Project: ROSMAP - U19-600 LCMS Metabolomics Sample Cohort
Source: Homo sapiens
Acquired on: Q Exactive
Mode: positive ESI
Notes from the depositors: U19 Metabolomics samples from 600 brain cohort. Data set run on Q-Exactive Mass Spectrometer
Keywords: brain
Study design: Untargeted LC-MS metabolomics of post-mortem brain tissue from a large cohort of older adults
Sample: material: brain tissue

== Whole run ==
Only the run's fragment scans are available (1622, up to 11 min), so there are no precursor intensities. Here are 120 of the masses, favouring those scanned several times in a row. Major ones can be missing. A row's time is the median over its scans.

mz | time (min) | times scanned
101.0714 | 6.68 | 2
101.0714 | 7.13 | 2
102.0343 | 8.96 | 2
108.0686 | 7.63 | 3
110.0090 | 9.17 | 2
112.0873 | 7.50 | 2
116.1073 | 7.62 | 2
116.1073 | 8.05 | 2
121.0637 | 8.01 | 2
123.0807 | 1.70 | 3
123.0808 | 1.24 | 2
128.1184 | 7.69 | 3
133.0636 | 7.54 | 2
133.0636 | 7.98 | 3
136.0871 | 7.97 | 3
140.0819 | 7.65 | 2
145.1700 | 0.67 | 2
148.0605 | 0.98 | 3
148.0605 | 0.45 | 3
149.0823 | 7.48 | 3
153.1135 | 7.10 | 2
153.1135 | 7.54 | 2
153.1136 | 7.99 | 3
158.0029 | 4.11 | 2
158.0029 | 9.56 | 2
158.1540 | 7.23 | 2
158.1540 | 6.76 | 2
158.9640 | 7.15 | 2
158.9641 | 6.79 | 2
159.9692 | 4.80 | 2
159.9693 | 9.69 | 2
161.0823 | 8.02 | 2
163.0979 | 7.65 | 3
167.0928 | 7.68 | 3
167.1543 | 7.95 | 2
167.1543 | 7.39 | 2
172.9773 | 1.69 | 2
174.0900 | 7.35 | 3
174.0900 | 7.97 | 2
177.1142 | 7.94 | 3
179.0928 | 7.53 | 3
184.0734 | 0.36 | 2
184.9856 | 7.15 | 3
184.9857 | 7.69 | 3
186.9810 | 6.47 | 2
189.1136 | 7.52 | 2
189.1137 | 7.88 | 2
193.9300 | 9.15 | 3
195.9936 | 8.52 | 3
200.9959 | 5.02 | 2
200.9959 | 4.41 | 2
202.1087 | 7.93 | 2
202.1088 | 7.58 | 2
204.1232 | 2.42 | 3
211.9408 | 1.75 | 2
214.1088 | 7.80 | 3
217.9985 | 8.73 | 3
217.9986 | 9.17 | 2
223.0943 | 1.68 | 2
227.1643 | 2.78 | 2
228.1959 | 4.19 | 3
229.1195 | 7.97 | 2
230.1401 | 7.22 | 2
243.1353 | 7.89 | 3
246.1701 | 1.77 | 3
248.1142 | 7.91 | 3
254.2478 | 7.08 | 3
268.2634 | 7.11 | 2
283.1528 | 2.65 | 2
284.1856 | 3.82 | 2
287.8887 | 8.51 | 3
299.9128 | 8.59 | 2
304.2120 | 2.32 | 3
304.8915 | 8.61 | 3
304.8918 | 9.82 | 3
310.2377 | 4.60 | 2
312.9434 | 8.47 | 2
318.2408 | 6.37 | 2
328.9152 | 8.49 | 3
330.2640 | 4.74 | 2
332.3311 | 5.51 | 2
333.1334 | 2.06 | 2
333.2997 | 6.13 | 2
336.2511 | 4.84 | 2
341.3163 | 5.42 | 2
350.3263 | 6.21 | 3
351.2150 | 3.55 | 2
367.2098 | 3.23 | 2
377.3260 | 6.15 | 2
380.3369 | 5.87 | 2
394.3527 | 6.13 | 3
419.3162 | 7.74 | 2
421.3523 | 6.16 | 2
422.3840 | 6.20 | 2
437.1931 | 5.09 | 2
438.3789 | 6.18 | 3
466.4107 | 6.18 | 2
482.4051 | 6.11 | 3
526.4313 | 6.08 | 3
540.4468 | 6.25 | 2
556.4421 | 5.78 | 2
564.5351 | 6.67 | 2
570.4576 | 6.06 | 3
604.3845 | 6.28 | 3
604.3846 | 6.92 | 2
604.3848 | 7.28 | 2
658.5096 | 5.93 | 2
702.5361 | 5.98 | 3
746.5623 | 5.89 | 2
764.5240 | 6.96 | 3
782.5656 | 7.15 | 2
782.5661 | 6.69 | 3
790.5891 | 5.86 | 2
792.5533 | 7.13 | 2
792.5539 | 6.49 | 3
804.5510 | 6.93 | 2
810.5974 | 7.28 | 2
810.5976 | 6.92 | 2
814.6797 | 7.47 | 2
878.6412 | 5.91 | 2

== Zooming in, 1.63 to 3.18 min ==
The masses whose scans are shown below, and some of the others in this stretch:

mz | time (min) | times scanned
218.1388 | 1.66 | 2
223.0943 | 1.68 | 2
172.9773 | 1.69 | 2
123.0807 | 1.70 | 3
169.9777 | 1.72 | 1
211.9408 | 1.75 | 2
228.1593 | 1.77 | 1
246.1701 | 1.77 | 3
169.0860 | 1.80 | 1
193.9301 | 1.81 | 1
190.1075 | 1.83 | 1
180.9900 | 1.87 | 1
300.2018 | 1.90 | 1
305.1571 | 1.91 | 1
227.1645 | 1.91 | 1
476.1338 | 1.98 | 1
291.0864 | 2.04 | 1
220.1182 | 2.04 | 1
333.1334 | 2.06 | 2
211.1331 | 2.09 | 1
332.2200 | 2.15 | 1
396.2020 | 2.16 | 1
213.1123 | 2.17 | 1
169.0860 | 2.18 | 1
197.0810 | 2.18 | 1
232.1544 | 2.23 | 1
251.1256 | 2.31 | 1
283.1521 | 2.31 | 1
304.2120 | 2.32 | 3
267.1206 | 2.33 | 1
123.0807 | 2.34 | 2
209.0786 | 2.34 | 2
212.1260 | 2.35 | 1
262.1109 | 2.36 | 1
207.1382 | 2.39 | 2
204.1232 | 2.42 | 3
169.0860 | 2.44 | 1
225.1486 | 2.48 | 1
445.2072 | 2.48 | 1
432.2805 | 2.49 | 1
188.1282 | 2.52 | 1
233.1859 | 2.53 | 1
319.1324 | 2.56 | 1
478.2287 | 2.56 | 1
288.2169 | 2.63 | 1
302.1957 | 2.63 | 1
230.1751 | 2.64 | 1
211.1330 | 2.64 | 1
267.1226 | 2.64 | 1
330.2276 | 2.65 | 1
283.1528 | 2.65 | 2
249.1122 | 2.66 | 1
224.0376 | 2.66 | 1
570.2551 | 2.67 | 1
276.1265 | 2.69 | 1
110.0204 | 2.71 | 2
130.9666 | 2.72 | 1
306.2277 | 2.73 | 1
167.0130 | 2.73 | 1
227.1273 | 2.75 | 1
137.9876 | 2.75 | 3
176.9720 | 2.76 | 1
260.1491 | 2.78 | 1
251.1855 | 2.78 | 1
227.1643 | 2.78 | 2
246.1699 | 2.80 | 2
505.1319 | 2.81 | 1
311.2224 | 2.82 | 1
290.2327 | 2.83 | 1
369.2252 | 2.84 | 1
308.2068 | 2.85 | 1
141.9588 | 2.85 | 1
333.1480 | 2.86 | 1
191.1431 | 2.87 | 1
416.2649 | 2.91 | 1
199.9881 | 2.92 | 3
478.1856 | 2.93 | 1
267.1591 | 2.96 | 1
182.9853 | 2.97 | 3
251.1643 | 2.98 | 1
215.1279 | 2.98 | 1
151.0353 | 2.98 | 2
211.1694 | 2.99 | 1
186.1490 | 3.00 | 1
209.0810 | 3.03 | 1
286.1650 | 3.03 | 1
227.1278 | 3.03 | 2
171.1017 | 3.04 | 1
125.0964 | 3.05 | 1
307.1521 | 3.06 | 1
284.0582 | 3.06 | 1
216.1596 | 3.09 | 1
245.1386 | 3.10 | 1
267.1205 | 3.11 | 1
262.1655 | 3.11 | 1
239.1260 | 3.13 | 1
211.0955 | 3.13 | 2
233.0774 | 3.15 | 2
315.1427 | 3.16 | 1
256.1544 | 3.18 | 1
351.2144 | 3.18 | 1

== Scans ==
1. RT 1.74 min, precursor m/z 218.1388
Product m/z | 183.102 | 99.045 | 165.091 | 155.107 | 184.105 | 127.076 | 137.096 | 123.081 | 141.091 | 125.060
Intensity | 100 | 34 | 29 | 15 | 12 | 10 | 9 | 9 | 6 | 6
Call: The ion is C10H20NO4+. (p = 1.00).
Annotated peaks: 99.045: C5H7O2+; 123.081: C8H11O+; 125.060: C7H9O2+; 127.076: C7H11O2+ loss of C3H9NO2; 137.096: C9H13O+; 141.091: C8H13O2+ loss of C2H7NO2; 155.107: C9H15O2+ loss of CH5NO2; 165.091: C10H13O2+ loss of 2 H2O + NH3; 183.102: C10H15O3+ loss of H2O + NH3

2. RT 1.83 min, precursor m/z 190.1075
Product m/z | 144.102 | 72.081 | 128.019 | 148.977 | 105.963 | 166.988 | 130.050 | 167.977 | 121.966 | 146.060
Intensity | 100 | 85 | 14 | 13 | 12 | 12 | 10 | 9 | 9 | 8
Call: The ion is C8H16NO4+. (p = 1.00). Likely class: Carboxylic acids and derivatives.
Annotated peaks: 72.081: C4H10N+; 130.050: C5H8NO3+ loss of C3H8O; 144.102: C7H14NO2+ loss of CH2O2

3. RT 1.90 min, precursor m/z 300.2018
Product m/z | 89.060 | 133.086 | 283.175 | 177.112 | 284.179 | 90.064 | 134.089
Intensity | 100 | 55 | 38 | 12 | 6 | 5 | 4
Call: C12H26O7, seen as [M+NH4]+; assigned to Hexaethylene glycol, OCCOCCOCCOCCOCCOCCO. (p = 0.94). Likely class: Organooxygen compounds.
Annotated peaks: 89.060: C4H9O2+ (piece *CCOCCO); 133.086: C6H13O3+ (piece *CCOCCOCCO); 283.175: C12H27O7+ loss of NH3
Possible structures for C12H26O7 [M+NH4]+ (probability): Hexaethylene glycol, OCCOCCOCCOCCOCCOCCO (0.94); none of these (0.06)

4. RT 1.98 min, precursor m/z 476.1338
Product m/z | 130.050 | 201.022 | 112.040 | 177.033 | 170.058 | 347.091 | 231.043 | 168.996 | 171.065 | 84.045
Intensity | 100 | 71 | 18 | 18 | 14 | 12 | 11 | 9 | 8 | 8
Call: Ion C18H26N3O10S+, likely [M+H]+ of C18H25N3O10S; structure open. (p = 0.98). Likely class: Carboxylic acids and derivatives.
Annotated peaks: 84.045: C4H6NO+; 112.040: C5H6NO2+; 130.050: C5H8NO3+; 168.996: C7H5O3S+; 170.058: C8H10O4+•; 171.065: C8H11O4+; 177.033: C5H9N2O3S+; 201.022: C8H9O4S+

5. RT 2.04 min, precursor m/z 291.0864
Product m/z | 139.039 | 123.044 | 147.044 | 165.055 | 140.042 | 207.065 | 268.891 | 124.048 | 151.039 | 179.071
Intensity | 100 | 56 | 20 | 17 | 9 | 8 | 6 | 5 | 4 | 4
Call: C15H14O6, seen as [M+H]+. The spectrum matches epicatechin, Oc1cc(O)c2c(c1)OC(c1ccc(O)c(O)c1)C(O)C2 (MSI level 2). Could also be 3`,4,4`,5,7-Pentahydroxyflavan (Oc1cc(O)c2c(c1)OC(c1ccc(O)c(O)c1)CC2O). (Flavonoids).
Annotated peaks: 123.044: C7H7O2+; 139.039: C7H7O3+; 147.044: C9H7O2+; 151.039: C8H7O3+; 165.055: C9H9O3+; 179.071: C10H11O3+; 207.065: C11H11O4+ loss of C4H4O2

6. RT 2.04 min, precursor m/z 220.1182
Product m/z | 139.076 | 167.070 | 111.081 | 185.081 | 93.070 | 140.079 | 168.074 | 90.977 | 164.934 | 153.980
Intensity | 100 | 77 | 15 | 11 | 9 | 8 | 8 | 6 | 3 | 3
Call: Ion C9H18NO5+, likely [M+NH4]+ of C9H14O5; structure open. (p = 0.99).
Annotated peaks: 93.070: C7H9+; 111.081: C7H11O+; 139.076: C8H11O2+; 167.070: C9H11O3+ loss of 2 H2O + NH3; 185.081: C9H13O4+ loss of H2O + NH3
Possible structures for C9H14O5 [M+NH4]+ (probability): 4-oxononanedioic acid, O=C(O)CCCCC(=O)CCC(=O)O (0.11); 5-oxononanedioic acid, O=C(O)CCCC(=O)CCCC(=O)O (0.05); none of these (0.84)

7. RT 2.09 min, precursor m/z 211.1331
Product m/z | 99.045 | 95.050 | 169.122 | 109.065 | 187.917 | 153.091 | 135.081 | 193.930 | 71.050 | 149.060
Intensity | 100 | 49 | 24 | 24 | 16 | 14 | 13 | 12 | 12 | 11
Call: The ion is C12H19O3+. (p = 1.00).
Annotated peaks: 71.050: C4H7O+; 95.050: C6H7O+; 99.045: C5H7O2+; 109.065: C7H9O+; 135.081: C9H11O+ loss of C3H8O2; 149.060: C9H9O2+; 153.091: C9H13O2+ loss of C3H6O; 169.122: C10H17O2+ loss of C2H2O

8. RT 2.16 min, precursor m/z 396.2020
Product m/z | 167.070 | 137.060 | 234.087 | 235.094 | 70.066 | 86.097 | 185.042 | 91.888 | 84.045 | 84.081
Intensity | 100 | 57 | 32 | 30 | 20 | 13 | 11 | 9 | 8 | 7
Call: Ion C20H30NO7+, likely [M+NH4]+ of C20H26O7; structure open. (p = 0.92).
Annotated peaks: 137.060: C8H9O2+; 167.070: C9H11O3+
Possible structures for C20H26O7 [M+NH4]+ (probability): 4,7,9,9'-Tetrahydroxy-3,3'-dimethoxy-8-O-4'-neolignan, COc1cc(C(O)C(CO)Oc2ccc(CCCO)cc2OC)ccc1O (0.08); CCOC(c1ccc(O)c(OC)c1)C(CO)c1cc(OC)c(O)c(OC)c1 (0.03); COc1cc(C(OC)C(CO)Oc2ccc(C(C)O)cc2OC)ccc1O (in silico) (0.03); none of these (0.86)

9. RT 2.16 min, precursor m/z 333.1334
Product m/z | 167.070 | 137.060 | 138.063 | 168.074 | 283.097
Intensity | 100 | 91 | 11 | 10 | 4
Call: The ion is C18H21O6+. (p = 1.00).
Annotated peaks: 137.060: C8H9O2+; 167.070: C9H11O3+

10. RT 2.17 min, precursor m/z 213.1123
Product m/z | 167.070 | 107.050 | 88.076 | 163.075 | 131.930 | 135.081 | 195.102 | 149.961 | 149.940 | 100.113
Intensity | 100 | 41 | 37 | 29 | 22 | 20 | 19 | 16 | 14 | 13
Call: Ion C11H17O4+, likely [M+H]+ of C11H16O4; structure open. (p = 0.98). Likely class: Phenols.
Annotated peaks: 107.050: C7H7O+; 135.081: C9H11O+ loss of C2H6O3; 163.075: C10H11O2+; 167.070: C9H11O3+ loss of C2H6O; 195.102: C11H15O3+ loss of H2O
Possible structures for C11H16O4 [M+H]+ (probability): 4-(3-hydroxypropyl)-2,6-dimethoxyphenol, COc1cc(CCCO)cc(OC)c1O (0.21); none of these (0.79)

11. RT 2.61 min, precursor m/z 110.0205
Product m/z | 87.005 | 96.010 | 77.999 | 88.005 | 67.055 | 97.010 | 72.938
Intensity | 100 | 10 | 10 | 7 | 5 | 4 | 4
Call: Likely inorganic or metal-containing ion. This scan alone may not settle the call. (p = 0.89)

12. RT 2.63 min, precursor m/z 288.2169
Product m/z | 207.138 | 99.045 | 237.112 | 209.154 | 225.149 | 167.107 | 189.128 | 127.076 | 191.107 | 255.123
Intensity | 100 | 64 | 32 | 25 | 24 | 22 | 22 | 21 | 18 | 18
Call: Ion C15H30NO4+, likely [M+NH4]+ of C15H26O4; structure open. (p = 0.78).
Annotated peaks: 99.045: C5H7O2+; 127.076: C7H11O2+; 189.128: C13H17O+; 207.138: C13H19O2+; 209.154: C13H21O2+; 225.149: C13H21O3+

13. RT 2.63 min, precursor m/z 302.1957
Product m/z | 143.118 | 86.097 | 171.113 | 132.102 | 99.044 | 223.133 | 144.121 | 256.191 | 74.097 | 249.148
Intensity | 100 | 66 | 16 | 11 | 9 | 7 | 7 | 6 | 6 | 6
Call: Best ion formula, uncertain: C15H28NO5+. This scan alone may not settle the call. Some main peaks are unassigned, so the spectrum may be mixed.

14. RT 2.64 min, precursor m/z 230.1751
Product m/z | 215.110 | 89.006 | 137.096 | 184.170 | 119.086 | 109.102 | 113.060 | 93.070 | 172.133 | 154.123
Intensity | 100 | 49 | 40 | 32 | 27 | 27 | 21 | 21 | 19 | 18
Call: The ion is C12H24NO3+. (p = 0.97).
Annotated peaks: 93.070: C7H9+; 109.102: C8H13+; 113.060: C6H9O2+; 119.086: C9H11+; 137.096: C9H13O+; 154.123: C9H16NO+ loss of C3H8O2; 172.133: C9H18NO2+ loss of C3H6O; 184.170: C11H22NO+ loss of CH2O2

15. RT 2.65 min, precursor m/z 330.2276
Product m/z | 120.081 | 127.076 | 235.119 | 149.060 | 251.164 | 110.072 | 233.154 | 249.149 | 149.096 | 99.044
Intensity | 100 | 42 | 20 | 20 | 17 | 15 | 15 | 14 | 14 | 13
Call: Best ion formula, uncertain: C17H32NO5+. (p = 0.86).
Annotated peaks: 99.044: C5H7O2+; 120.081: C8H10N+; 127.076: C7H11O2+; 149.060: C9H9O2+; 149.096: C10H13O+; 233.154: C15H21O2+; 249.149: C15H21O3+; 251.164: C15H23O3+

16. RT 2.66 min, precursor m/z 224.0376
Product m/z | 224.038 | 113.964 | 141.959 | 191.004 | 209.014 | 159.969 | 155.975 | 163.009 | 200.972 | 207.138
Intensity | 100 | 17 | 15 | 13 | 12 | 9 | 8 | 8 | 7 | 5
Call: Best ion formula, uncertain: C10H10NO3S+. (p = 0.50).
Annotated peaks: 113.964: C3NO2S+; 163.009: C8H5NOS+•; 191.004: C9H5NO2S+•; 209.014: C9H7NO3S+•; 224.038: C10H10NO3S+ precursor

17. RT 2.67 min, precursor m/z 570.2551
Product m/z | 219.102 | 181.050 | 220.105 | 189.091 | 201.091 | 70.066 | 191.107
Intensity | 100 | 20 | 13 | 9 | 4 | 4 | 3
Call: Tentatively 5'-Methoxyisolariciresinol 3alpha-O-beta-glucopyranoside, COc1cc2c(cc1O)C(c1cc(OC)c(O)c(OC)c1)C(COC1OC(CO)C(O)C(O)C1O)C(CO)C2 or a related isomer (C27H36O12, [M+NH4]+). (p = 0.53). Likely class: Lignan glycosides.
Annotated peaks: 181.050: C9H9O4+; 189.091: C12H13O2+; 219.102: C13H15O3+
Possible structures for C27H36O12 [M+NH4]+ (probability): 5'-Methoxyisolariciresinol 3alpha-O-beta-glucopyranoside, COc1cc2c(cc1O)C(c1cc(OC)c(O)c(OC)c1)C(COC1OC(CO)C(O)C(O)C1O)C(CO)C2 (0.17); Lyoniside, COc1cc(C2c3c(cc(OC)c(O)c3OC)CC(CO)C2COC2OCC(O)C(O)C2O)cc(OC)c1O (0.13); none of these (0.70)

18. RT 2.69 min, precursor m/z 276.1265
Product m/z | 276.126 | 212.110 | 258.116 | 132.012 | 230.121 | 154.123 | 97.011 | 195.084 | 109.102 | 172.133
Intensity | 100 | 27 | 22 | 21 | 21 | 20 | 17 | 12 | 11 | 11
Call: [M+H]+ of C12H21NO4S; best candidate, uncertain: 2-(7-carboxyheptyl)-1,3-thiazolidine-4-carboxylic acid, O=C(O)CCCCCCCC1NC(C(=O)O)CS1. (p = 0.68). Likely class: Carboxylic acids and derivatives.
Annotated peaks: 97.011: C5H5S+; 109.102: C8H13+; 132.012: C4H6NO2S+; 154.123: C9H16NO+; 172.133: C9H18NO2+; 195.084: C11H15OS+; 212.110: C11H18NOS+ loss of CH2O2 + H2O; 230.121: C11H20NO2S+ loss of CH2O2; 258.116: C12H20NO3S+ loss of H2O; 276.126: C12H22NO4S+ precursor
Possible structures for C12H21NO4S [M+H]+ (probability): 2-(7-carboxyheptyl)-1,3-thiazolidine-4-carboxylic acid, O=C(O)CCCCCCCC1NC(C(=O)O)CS1 (0.68); none of these (0.32)

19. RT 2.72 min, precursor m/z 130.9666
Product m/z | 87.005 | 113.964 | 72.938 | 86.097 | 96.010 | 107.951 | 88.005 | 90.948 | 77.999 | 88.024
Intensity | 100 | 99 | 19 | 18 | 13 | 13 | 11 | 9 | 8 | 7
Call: Probably not a sample metabolite as such: iron adduct ion, FeC2H5NO2+. This scan alone may not settle the call. (p = 0.95)

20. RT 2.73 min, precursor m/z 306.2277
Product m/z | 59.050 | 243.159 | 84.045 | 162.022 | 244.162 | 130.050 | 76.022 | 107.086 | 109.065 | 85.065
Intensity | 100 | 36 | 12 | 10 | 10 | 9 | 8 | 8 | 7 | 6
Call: Ion C15H32NO5+, likely [M+NH4]+ of C15H28O5; structure open. (p = 0.74).
Annotated peaks: 59.050: C3H7O+; 85.065: C5H9O+; 107.086: C8H11+; 109.065: C7H9O+; 243.159: C13H23O4+

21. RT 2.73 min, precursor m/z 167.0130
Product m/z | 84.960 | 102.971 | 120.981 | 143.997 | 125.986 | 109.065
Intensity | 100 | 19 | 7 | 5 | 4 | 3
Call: Likely inorganic or metal-containing ion. (p = 0.80)

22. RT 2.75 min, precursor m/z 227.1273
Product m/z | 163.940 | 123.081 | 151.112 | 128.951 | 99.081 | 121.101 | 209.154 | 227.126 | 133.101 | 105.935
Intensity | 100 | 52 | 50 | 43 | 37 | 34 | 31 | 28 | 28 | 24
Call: The ion is C12H19O4+. This scan alone may not settle the call. (p = 0.96).
Annotated peaks: 99.081: C6H11O+; 121.101: C9H13+; 123.081: C8H11O+; 133.101: C10H13+ loss of C2H6O4; 151.112: C10H15O+ loss of C2H4O3; 227.126: C12H19O4+ precursor

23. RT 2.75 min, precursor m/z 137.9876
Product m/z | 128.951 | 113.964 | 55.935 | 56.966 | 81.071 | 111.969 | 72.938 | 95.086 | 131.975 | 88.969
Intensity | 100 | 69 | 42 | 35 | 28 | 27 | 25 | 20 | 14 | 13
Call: Likely inorganic or metal-containing ion. (p = 0.80)

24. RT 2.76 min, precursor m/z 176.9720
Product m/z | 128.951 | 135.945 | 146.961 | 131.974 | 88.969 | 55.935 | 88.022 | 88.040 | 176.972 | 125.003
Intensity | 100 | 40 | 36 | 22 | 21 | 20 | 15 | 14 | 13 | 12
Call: Likely inorganic or metal-containing ion. (p = 0.80)

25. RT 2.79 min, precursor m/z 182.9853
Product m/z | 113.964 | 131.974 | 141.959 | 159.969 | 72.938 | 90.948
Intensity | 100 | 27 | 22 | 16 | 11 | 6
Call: Likely inorganic or metal-containing ion. (p = 0.80)

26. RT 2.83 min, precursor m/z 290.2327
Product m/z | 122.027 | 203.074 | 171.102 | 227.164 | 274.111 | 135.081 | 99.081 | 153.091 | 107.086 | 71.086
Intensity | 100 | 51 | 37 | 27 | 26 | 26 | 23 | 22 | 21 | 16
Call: Ion C15H32NO4+, likely [M+NH4]+ of C15H28O4; structure open. Some main peaks are unassigned, so the spectrum may be mixed.

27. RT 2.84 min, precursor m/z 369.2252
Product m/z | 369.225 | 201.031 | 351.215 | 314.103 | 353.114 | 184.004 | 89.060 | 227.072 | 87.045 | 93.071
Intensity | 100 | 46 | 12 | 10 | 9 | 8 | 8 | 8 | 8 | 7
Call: Best ion formula, uncertain: C18H34NaO6+. This scan alone may not settle the call.

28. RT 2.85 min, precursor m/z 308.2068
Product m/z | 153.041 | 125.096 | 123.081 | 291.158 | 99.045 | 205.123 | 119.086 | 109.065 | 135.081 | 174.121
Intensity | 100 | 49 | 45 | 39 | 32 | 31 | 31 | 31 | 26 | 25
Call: Best ion formula, uncertain: C14H30NO6+. This scan alone may not settle the call. (p = 0.76).
Annotated peaks: 99.045: C5H7O2+; 109.065: C7H9O+; 119.086: C9H11+; 123.081: C8H11O+; 125.096: C8H13O+; 135.081: C9H11O+; 153.041: C4H9O6+; 205.123: C13H17O2+

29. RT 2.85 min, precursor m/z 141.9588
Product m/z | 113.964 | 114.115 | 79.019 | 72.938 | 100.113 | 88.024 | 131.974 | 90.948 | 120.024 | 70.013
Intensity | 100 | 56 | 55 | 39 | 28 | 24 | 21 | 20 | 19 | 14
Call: Probably not a sample metabolite as such: iron adduct ion, FeC3H4NO2+. (p = 0.97)

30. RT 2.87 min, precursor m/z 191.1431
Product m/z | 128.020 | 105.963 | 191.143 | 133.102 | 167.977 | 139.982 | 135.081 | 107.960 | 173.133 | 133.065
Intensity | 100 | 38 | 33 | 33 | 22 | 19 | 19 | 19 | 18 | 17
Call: The ion is C13H19O+. Some main peaks are unassigned, so the spectrum may be mixed.

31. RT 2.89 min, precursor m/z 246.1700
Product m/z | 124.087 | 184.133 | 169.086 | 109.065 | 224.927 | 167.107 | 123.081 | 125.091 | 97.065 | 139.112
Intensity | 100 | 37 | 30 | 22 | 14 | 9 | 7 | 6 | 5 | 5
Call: The ion is C12H24NO4+.

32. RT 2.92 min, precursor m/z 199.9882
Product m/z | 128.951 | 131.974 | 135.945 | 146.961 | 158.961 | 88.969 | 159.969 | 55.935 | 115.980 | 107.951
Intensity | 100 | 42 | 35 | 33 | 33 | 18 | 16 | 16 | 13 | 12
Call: Likely inorganic or metal-containing ion. (p = 0.80)

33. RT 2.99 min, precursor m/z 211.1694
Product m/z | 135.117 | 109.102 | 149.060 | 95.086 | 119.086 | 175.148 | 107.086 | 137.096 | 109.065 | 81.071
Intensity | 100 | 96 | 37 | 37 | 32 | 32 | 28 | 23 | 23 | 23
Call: Ion C13H23O2+, likely [M+H]+ of C13H22O2; structure open. (p = 0.81).
Annotated peaks: 81.071: C6H9+; 95.086: C7H11+; 107.086: C8H11+; 109.065: C7H9O+; 109.102: C8H13+; 135.117: C10H15+ loss of C3H8O2; 137.096: C9H13O+ loss of C4H10O; 175.148: C13H19+ loss of 2 H2O

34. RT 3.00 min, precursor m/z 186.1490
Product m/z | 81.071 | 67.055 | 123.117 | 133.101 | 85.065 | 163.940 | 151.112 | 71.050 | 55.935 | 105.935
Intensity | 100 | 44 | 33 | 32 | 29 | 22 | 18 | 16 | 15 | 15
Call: Ion C10H20NO2+, likely [M+NH4]+ of C10H16O2; structure open. (p = 0.80).
Annotated peaks: 67.055: C5H7+; 71.050: C4H7O+; 81.071: C6H9+; 85.065: C5H9O+; 123.117: C9H15+ loss of CH5NO2; 133.101: C10H13+ loss of 2 H2O + NH3; 151.112: C10H15O+ loss of H2O + NH3

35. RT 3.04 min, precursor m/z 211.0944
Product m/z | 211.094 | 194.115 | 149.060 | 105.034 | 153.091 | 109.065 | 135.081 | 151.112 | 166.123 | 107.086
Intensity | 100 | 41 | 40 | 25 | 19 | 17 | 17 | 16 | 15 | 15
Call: Best ion formula, uncertain: C9H16NaO4+. This scan alone may not settle the call.

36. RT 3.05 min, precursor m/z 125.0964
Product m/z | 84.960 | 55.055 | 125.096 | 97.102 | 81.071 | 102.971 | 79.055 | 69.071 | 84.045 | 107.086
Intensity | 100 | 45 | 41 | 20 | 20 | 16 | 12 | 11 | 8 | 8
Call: Ion C8H13O+, likely [M+H]+ of C8H12O; structure open.

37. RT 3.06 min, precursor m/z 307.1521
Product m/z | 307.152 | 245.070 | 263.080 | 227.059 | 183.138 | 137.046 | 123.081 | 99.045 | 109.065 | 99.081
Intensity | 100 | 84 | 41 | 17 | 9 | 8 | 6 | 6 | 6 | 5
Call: Best ion formula, uncertain: C15H24NaO5+. Some main peaks are unassigned, so the spectrum may be mixed.

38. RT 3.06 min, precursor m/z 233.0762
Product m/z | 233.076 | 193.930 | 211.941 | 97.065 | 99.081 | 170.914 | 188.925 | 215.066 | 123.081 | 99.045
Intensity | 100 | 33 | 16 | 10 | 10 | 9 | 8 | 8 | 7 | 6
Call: Precursor loses H2O to 215.066. Small ions: 99.045 C5H7O2+.

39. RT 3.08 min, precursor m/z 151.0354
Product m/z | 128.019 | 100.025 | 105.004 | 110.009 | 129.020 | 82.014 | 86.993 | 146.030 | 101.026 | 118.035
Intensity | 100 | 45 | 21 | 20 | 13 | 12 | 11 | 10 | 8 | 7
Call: Probably not a sample metabolite as such: magnesium adduct ion, MgC5H7N2O2+. (p = 0.79)

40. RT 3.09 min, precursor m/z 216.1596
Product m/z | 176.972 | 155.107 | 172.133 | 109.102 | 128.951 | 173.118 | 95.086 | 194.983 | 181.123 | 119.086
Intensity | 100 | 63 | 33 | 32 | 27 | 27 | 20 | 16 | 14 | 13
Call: Best ion formula, uncertain: C11H22NO3+. (p = 0.78).
Annotated peaks: 95.086: C7H11+; 109.102: C8H13+; 119.086: C9H11+; 155.107: C9H15O2+ loss of C2H7NO; 172.133: C9H18NO2+ loss of C2H4O; 173.118: C9H17O3+ loss of C2H5N; 181.123: C11H17O2+ loss of H2O + NH3

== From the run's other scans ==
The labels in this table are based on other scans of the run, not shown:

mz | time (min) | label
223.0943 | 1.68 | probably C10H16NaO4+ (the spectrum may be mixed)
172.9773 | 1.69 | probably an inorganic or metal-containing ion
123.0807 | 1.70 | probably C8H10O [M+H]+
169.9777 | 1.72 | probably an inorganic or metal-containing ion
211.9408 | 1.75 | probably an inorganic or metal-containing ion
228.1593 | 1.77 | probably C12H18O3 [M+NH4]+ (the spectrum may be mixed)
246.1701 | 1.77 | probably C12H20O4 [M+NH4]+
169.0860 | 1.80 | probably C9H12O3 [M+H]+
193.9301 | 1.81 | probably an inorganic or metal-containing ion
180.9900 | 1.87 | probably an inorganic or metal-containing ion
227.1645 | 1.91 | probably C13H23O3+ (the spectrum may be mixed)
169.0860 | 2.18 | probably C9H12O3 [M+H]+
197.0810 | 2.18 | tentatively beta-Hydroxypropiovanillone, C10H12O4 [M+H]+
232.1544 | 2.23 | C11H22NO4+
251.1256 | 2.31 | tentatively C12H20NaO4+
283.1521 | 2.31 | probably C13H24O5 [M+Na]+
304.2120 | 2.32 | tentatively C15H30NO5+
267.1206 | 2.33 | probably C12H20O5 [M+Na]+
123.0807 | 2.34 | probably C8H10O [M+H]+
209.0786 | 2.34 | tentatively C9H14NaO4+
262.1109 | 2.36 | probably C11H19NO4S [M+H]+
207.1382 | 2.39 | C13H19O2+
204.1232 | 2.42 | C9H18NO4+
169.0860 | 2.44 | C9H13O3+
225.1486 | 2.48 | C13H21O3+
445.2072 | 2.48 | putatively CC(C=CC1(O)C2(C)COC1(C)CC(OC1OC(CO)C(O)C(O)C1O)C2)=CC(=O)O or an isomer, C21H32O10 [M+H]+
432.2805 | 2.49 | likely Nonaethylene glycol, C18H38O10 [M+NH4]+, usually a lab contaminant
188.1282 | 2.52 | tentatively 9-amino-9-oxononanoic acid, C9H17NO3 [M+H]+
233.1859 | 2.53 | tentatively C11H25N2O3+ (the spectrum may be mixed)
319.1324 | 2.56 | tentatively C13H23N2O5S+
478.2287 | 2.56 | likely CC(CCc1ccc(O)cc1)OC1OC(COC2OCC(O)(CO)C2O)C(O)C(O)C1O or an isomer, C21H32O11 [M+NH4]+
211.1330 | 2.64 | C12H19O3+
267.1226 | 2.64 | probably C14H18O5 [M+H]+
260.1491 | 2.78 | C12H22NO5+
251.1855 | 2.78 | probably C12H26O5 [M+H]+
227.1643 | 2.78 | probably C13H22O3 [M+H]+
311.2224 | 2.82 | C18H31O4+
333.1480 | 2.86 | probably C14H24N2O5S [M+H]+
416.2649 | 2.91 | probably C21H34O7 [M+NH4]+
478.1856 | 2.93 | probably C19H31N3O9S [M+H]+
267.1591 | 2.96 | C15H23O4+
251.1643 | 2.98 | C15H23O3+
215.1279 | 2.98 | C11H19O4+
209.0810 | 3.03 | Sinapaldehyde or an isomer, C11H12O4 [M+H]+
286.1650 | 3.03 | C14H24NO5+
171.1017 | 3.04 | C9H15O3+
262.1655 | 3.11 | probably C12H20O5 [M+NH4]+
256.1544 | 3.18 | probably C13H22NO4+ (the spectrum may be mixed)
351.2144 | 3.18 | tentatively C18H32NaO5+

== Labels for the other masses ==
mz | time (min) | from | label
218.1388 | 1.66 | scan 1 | C10H20NO4+
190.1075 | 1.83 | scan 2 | C8H16NO4+
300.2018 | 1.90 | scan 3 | Hexaethylene glycol, C12H26O7 [M+NH4]+, usually a lab contaminant
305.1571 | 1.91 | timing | probably [M+Na]+ of the molecule that gives 300.2018 (Hexaethylene glycol), usually a lab contaminant
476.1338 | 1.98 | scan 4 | probably C18H25N3O10S [M+H]+
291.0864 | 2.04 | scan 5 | putatively epicatechin or an isomer, C15H14O6 [M+H]+
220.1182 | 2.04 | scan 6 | probably C9H14O5 [M+NH4]+
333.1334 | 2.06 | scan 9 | C18H21O6+
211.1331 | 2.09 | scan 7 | C12H19O3+
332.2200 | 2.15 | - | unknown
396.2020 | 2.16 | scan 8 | probably C20H26O7 [M+NH4]+
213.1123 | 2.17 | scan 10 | probably C11H16O4 [M+H]+
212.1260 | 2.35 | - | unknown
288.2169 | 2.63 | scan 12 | probably C15H26O4 [M+NH4]+
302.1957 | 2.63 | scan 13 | tentatively C15H28NO5+ (the spectrum may be mixed)
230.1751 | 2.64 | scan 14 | C12H24NO3+
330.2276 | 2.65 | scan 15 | tentatively C17H32NO5+
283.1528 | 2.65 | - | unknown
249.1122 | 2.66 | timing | probably [M+H-H2O]+ of the molecule that gives 267.1226 (C14H18O5)
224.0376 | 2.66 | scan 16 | tentatively C10H10NO3S+
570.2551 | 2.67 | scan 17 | tentatively 5'-Methoxyisolariciresinol 3alpha-O-beta-glucopyranoside or an isomer, C27H36O12 [M+NH4]+
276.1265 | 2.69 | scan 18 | tentatively 2-(7-carboxyheptyl)-1,3-thiazolidine-4-carboxylic acid, C12H21NO4S [M+H]+
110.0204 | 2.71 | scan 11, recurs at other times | probably an inorganic or metal-containing ion (perhaps background, or a peak's tail)
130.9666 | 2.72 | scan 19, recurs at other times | probably an iron adduct ion (perhaps background, or a peak's tail)
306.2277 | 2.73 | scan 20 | probably C15H28O5 [M+NH4]+
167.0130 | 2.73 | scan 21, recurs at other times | probably an inorganic or metal-containing ion (perhaps background, or a peak's tail)
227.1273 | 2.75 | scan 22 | probably C12H19O4+
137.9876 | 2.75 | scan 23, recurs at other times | probably an inorganic or metal-containing ion (perhaps background, or a peak's tail)
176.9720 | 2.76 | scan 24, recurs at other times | probably an inorganic or metal-containing ion (perhaps background, or a peak's tail)
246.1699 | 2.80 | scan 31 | probably C12H24NO4+
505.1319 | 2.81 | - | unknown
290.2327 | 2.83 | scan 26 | probably C15H28O4 [M+NH4]+ (the spectrum may be mixed)
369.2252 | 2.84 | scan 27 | tentatively C18H34NaO6+
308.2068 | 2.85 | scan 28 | tentatively C14H30NO6+
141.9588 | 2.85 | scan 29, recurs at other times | probably an iron adduct ion (perhaps background, or a peak's tail)
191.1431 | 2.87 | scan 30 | probably C13H19O+ (the spectrum may be mixed)
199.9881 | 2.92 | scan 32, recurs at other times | probably an inorganic or metal-containing ion (perhaps background, or a peak's tail)
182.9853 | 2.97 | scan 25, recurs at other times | probably an inorganic or metal-containing ion (perhaps background, or a peak's tail)
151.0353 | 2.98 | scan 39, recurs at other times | probably a magnesium adduct ion (perhaps background, or a peak's tail)
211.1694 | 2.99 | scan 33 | probably C13H22O2 [M+H]+
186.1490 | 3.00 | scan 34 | probably C10H16O2 [M+NH4]+
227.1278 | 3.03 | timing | probably [M+H-H2O]+ of the molecule that gives 262.1655 (C12H20O5)
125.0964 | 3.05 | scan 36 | probably C8H12O [M+H]+
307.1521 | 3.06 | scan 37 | tentatively C15H24NaO5+ (the spectrum may be mixed)
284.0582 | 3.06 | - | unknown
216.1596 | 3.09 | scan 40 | tentatively C11H22NO3+
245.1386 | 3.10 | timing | probably [M+H]+ of the molecule that gives 262.1655 (C12H20O5)
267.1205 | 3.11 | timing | probably [M+Na]+ of the molecule that gives 262.1655 (C12H20O5)
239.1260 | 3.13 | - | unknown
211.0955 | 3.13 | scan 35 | tentatively C9H16NaO4+
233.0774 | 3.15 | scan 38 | unknown
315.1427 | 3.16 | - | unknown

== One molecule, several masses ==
- At 1.90 min, 2 masses probably come from one molecule, Hexaethylene glycol (C12H26O7), usually a lab contaminant: 300.2018 [M+NH4]+ and 305.1571 [M+Na]+.
- At 2.64 min, 2 masses probably come from one molecule, C14H18O5: 267.1226 [M+H]+ and 249.1122 [M+H-H2O]+.
- At 3.11 min, 4 masses probably come from one molecule, C12H20O5: 262.1655 [M+NH4]+, 245.1386 [M+H]+, 267.1205 [M+Na]+ and 227.1278 [M+H-H2O]+.